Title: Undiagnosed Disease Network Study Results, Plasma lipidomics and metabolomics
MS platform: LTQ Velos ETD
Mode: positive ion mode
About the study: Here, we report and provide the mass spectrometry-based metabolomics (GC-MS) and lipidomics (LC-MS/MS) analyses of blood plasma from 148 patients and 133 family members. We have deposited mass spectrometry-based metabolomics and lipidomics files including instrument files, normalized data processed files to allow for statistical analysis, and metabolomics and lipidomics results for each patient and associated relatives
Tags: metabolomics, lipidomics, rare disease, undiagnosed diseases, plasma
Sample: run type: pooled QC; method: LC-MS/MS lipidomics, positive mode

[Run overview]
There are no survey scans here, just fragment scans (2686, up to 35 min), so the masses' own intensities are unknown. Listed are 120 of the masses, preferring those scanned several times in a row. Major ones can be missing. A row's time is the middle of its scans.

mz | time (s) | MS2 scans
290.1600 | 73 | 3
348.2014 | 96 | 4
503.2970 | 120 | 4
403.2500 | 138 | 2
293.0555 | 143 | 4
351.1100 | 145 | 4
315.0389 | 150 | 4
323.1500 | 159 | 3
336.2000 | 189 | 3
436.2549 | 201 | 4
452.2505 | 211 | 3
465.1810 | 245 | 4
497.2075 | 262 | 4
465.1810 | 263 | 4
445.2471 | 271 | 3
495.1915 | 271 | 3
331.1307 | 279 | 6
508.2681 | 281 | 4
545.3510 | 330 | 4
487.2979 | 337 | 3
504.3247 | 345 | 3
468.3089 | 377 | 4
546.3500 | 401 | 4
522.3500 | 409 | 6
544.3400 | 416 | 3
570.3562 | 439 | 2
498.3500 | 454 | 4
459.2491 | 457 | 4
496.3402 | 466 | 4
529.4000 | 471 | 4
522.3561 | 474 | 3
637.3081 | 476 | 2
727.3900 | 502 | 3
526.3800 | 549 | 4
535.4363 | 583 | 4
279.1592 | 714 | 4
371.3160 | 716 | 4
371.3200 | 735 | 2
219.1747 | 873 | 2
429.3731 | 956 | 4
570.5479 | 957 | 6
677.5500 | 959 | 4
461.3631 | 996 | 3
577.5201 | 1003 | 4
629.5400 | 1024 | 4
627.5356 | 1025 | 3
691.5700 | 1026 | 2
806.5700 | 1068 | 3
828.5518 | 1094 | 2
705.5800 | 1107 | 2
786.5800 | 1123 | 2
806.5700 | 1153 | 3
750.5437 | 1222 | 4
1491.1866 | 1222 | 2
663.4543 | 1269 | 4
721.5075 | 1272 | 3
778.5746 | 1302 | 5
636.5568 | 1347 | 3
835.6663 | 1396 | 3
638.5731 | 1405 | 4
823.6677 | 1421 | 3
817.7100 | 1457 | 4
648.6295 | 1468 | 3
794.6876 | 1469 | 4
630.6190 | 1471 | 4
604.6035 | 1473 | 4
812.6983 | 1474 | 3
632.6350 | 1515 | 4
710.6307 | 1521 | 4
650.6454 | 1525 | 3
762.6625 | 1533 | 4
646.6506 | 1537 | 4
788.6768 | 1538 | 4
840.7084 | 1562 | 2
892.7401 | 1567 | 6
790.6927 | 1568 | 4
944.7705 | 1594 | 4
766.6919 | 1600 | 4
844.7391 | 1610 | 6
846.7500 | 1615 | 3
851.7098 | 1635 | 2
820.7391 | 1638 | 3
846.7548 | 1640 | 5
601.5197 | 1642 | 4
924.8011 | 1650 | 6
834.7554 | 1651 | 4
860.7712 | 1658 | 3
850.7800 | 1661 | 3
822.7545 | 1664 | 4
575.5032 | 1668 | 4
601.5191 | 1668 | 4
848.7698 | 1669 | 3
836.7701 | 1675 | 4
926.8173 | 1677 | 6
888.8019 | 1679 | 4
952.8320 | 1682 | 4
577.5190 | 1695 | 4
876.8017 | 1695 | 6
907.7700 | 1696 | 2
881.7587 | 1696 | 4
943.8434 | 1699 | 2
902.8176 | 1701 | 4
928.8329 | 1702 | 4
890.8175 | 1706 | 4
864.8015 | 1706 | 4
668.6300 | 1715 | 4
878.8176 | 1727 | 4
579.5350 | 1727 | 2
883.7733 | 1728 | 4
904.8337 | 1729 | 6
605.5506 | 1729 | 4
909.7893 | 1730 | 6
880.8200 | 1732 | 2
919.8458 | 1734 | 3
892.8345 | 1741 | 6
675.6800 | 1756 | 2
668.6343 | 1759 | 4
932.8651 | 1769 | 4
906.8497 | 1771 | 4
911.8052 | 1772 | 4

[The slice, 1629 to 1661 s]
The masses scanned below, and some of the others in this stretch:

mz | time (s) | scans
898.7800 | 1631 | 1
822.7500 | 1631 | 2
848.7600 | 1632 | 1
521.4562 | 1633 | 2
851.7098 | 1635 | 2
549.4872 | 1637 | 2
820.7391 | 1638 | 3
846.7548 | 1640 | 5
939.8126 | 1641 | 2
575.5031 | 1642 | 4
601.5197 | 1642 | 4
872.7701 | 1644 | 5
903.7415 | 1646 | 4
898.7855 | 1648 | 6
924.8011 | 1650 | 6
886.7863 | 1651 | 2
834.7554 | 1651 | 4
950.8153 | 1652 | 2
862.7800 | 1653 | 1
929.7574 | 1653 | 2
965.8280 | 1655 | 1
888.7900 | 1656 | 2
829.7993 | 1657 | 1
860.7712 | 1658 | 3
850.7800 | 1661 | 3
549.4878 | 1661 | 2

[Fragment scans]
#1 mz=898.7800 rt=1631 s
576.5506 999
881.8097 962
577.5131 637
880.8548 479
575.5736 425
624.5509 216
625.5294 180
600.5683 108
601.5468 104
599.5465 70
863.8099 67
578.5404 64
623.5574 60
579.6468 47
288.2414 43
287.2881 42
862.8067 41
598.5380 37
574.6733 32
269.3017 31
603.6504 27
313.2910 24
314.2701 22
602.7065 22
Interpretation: Composition C57H102NO6+; not identified further. The selected precursor is its M+2 isotope peak.

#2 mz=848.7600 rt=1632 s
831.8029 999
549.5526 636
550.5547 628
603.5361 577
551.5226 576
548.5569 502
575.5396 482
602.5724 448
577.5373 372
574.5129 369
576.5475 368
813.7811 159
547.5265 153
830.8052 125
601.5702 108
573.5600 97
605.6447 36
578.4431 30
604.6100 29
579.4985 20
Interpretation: Best ion formula, uncertain: C53H100NO6+. The selected precursor is its M+2 isotope peak.

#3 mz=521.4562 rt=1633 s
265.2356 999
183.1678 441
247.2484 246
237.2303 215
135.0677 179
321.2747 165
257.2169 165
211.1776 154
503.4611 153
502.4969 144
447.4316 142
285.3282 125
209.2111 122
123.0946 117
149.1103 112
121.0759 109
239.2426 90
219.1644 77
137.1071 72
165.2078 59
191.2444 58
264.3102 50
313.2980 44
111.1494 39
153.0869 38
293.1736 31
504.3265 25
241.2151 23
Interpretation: Composition C33H61O4+; not identified further. A better scan would help confirm this.

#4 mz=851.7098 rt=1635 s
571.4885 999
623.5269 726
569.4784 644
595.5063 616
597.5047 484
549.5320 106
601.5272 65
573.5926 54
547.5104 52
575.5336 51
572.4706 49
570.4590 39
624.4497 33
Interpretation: Composition C53H96NaO6+; not identified further. Estimated probability 0.91. Likely class: Glycerolipids. A better scan would help confirm this.
Annotated peaks: m/z 547.5104 C36H67O3+; m/z 595.5063 C38H68NaO3+; m/z 597.5047 C34H70NaO6+; m/z 623.5269 C38H71O6+

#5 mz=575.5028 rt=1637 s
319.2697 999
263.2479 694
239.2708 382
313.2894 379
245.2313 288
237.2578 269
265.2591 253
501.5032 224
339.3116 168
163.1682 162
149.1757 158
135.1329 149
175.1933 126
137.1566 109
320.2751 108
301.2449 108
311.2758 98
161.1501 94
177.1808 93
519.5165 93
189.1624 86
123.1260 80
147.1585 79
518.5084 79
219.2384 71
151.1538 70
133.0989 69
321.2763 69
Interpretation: Best ion formula, uncertain: C37H67O4+.

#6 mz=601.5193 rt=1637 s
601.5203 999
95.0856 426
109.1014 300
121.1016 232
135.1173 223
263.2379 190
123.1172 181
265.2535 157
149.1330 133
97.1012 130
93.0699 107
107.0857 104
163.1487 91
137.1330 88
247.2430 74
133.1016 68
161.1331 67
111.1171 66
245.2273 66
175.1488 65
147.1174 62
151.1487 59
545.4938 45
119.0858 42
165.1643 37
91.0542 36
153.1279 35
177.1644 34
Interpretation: Best ion formula, uncertain: C39H69O4+. Estimated probability 0.85.
Annotated peaks: m/z 91.0542 C7H7+; m/z 93.0699 C7H9+; m/z 95.0856 C7H11+; m/z 97.1012 C7H13+; m/z 107.0857 C8H11+; m/z 109.1014 C8H13+; m/z 111.1171 C8H15+; m/z 119.0858 C9H11+; m/z 121.1016 C9H13+; m/z 123.1172 C9H15+; m/z 133.1016 C10H13+; m/z 135.1173 C10H15+; m/z 137.1330 C10H17+; m/z 147.1174 C11H15+; m/z 149.1330 C11H17+; m/z 151.1487 C11H19+; m/z 153.1279 C10H17O+; m/z 161.1331 C12H17+; m/z 163.1487 C12H19+; m/z 165.1643 C12H21+; m/z 175.1488 C13H19+; m/z 177.1644 C13H21+; m/z 245.2273 C18H29+; m/z 247.2430 C18H31+; m/z 263.2379 C18H31O+; m/z 265.2535 C18H33O+; m/z 545.4938 C36H65O3+ (C3H4O lost); m/z 601.5203 precursor

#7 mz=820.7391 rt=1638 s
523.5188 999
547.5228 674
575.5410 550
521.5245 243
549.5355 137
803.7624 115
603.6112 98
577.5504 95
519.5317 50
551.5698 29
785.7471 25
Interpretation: Composition C51H98NO6+; not identified further. A better scan would help confirm this.

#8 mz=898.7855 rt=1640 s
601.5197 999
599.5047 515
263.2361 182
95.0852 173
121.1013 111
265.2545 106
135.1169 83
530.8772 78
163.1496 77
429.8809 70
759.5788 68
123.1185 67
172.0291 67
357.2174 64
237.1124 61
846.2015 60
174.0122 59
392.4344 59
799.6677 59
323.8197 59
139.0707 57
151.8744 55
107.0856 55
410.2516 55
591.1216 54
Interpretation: Level 3: TG 54:5 | C57H100O6 | [M+NH4]+.
Annotated peaks: m/z 95.0852 C7H11+; m/z 107.0856 C8H11+; m/z 121.1013 C9H13+; m/z 135.1169 C10H15+; m/z 237.1124 C13H17O4+; m/z 599.5047 C39H67O4+; m/z 601.5197 C39H69O4+

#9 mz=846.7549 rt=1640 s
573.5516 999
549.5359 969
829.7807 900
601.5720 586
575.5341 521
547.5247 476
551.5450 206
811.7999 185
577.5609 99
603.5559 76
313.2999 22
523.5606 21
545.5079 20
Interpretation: Best ion formula, uncertain: C53H100NO6+.

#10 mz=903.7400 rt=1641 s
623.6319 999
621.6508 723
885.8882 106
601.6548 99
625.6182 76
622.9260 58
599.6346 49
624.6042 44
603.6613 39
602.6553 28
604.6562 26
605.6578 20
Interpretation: Elutes with scan 8, and together they fit one molecule, C57H100O6, as [M+NH4]+ there and [M+Na]+ here. That would make the ion C57H100NaO6+.
Annotated peaks: m/z 623.6319 C41H83O3+

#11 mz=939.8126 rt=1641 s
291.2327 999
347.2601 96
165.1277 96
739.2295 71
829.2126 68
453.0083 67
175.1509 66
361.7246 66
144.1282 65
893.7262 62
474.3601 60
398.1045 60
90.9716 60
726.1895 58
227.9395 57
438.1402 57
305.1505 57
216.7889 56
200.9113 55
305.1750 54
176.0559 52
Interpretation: Best ion formula, uncertain: C59H107N2O6+. This ion alone may not settle the call. Estimated probability 0.74.
Annotated peaks: m/z 165.1277 C11H17O+; m/z 176.0559 C6H10NO5+; m/z 291.2327 C19H31O2+; m/z 305.1505 C16H21N2O4+; m/z 305.1750 C18H25O4+; m/z 347.2601 C22H35O3+; m/z 474.3601 C29H48NO4+

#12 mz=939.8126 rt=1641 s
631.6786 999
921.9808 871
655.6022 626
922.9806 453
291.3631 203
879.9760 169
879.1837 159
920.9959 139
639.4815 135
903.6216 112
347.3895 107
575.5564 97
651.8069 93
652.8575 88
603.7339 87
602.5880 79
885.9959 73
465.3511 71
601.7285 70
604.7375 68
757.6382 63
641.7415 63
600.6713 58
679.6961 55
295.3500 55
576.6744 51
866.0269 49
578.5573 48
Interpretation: Best ion formula, uncertain: C59H107N2O6+. This ion alone may not settle the call.

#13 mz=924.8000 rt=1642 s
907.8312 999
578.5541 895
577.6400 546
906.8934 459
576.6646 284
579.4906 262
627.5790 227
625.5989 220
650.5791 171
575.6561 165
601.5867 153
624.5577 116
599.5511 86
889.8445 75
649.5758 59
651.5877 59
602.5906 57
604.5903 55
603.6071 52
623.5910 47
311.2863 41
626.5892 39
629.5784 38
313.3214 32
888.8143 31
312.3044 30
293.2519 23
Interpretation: Best ion formula, uncertain: C59H106NO6+.

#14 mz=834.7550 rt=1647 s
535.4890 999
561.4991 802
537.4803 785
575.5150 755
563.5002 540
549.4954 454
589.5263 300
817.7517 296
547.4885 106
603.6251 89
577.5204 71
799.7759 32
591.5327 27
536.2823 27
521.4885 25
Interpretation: Composition C52H100NO6+; not identified further.

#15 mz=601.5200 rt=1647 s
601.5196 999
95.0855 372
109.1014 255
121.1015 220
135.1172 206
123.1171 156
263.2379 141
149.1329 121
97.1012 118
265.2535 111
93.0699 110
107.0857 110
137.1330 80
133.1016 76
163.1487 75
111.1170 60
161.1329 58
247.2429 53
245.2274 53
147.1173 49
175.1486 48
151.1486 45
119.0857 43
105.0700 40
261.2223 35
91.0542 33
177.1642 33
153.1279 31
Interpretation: Best ion formula, uncertain: C39H69O4+. Estimated probability 0.85.
Annotated peaks: m/z 91.0542 C7H7+; m/z 93.0699 C7H9+; m/z 95.0855 C7H11+; m/z 97.1012 C7H13+; m/z 105.0700 C8H9+; m/z 107.0857 C8H11+; m/z 109.1014 C8H13+; m/z 111.1170 C8H15+; m/z 119.0857 C9H11+; m/z 121.1015 C9H13+; m/z 123.1171 C9H15+; m/z 133.1016 C10H13+; m/z 135.1172 C10H15+; m/z 137.1330 C10H17+; m/z 147.1173 C11H15+; m/z 149.1329 C11H17+; m/z 151.1486 C11H19+; m/z 153.1279 C10H17O+; m/z 161.1329 C12H17+; m/z 163.1487 C12H19+; m/z 175.1486 C13H19+; m/z 177.1642 C13H21+; m/z 245.2274 C18H29+; m/z 247.2429 C18H31+; m/z 261.2223 C18H29O+; m/z 263.2379 C18H31O+; m/z 265.2535 C18H33O+; m/z 601.5196 precursor

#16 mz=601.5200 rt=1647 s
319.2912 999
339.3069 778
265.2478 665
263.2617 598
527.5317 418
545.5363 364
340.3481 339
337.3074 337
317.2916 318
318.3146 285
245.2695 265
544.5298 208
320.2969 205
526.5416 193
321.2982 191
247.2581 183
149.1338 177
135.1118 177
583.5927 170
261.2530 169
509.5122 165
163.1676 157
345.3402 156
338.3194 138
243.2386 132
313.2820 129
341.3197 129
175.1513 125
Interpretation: Best ion formula, uncertain: C39H69O4+.

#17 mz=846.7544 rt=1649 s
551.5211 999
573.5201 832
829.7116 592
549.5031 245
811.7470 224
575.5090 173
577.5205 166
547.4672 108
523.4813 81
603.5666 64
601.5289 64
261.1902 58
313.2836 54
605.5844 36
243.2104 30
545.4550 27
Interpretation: Composition C53H100NO6+; not identified further. A better scan would help confirm this.

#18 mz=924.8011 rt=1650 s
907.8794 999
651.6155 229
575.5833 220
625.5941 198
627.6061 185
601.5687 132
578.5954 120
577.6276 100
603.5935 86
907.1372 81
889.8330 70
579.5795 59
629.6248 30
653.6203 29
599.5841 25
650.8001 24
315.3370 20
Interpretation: Composition C59H106NO6+; not identified further. A better scan would help confirm this.

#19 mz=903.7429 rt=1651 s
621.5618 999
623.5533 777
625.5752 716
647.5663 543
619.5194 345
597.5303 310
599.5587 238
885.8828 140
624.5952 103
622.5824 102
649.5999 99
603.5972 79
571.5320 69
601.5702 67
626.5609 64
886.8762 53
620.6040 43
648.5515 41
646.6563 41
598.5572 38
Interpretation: Appears at about the same time as scan 8, and together they fit one molecule, C57H100O6, as [M+NH4]+ there and [M+Na]+ here. The ion is then C57H100NaO6+.
Annotated peaks: m/z 571.5320 C35H71O5+; m/z 599.5587 C44H71+; m/z 625.5752 C39H77O5+

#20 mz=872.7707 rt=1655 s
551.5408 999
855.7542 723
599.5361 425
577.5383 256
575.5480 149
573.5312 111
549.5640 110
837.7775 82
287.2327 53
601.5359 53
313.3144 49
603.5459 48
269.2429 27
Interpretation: Best ion formula, uncertain: C55H102NO6+.

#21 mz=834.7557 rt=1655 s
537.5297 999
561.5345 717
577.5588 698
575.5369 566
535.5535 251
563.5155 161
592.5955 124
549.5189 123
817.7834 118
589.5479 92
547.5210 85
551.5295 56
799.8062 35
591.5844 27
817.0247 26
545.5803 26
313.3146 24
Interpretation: Composition C52H100NO6+; not identified further. A better scan would help confirm this.

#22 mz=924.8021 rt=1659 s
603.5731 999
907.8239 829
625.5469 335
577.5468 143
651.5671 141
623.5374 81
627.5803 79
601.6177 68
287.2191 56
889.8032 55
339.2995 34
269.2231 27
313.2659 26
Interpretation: Best ion formula, uncertain: C59H106NO6+. Estimated probability 0.68.
Annotated peaks: m/z 603.5731 C40H75O3+; m/z 625.5469 C41H71NO3+•

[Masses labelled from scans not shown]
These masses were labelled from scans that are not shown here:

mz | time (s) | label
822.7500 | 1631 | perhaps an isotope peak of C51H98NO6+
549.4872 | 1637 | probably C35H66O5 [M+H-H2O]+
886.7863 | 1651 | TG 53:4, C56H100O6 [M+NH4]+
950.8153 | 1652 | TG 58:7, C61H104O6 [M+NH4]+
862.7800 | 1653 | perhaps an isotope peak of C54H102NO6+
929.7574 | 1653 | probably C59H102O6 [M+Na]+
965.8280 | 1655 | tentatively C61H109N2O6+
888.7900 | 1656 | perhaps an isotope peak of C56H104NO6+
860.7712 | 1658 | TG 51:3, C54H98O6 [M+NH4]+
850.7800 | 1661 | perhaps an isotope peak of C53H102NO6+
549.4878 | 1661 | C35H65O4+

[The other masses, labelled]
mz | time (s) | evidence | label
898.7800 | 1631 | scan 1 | perhaps an isotope peak of C57H102NO6+
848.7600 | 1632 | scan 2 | perhaps an isotope peak of C53H100NO6+
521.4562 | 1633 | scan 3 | probably C33H61O4+
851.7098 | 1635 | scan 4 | probably C53H96NaO6+
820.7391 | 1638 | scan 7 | probably C51H98NO6+
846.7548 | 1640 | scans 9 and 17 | tentatively C53H100NO6+
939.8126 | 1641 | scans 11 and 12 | tentatively C59H107N2O6+
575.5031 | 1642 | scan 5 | tentatively C37H67O4+
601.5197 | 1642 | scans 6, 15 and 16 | tentatively C39H69O4+
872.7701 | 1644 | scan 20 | tentatively C55H102NO6+
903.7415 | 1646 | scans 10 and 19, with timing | probably [M+Na]+ of the molecule that gives 898.7855 (TG 54:5)
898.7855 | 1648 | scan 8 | TG 54:5, C57H100O6 [M+NH4]+
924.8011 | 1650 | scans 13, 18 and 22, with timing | probably [M+NH4]+ of the molecule that gives 929.7574 (C59H102O6)
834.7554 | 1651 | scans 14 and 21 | probably C52H100NO6+
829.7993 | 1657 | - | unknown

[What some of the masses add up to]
- At 1648 s, 2 masses probably come from one molecule, TG 54:5 (C57H100O6): 898.7855 [M+NH4]+ and 903.7415 [M+Na]+.
- At 1653 s, 2 masses probably come from one molecule, C59H102O6: 929.7574 [M+Na]+ and 924.8011 [M+NH4]+.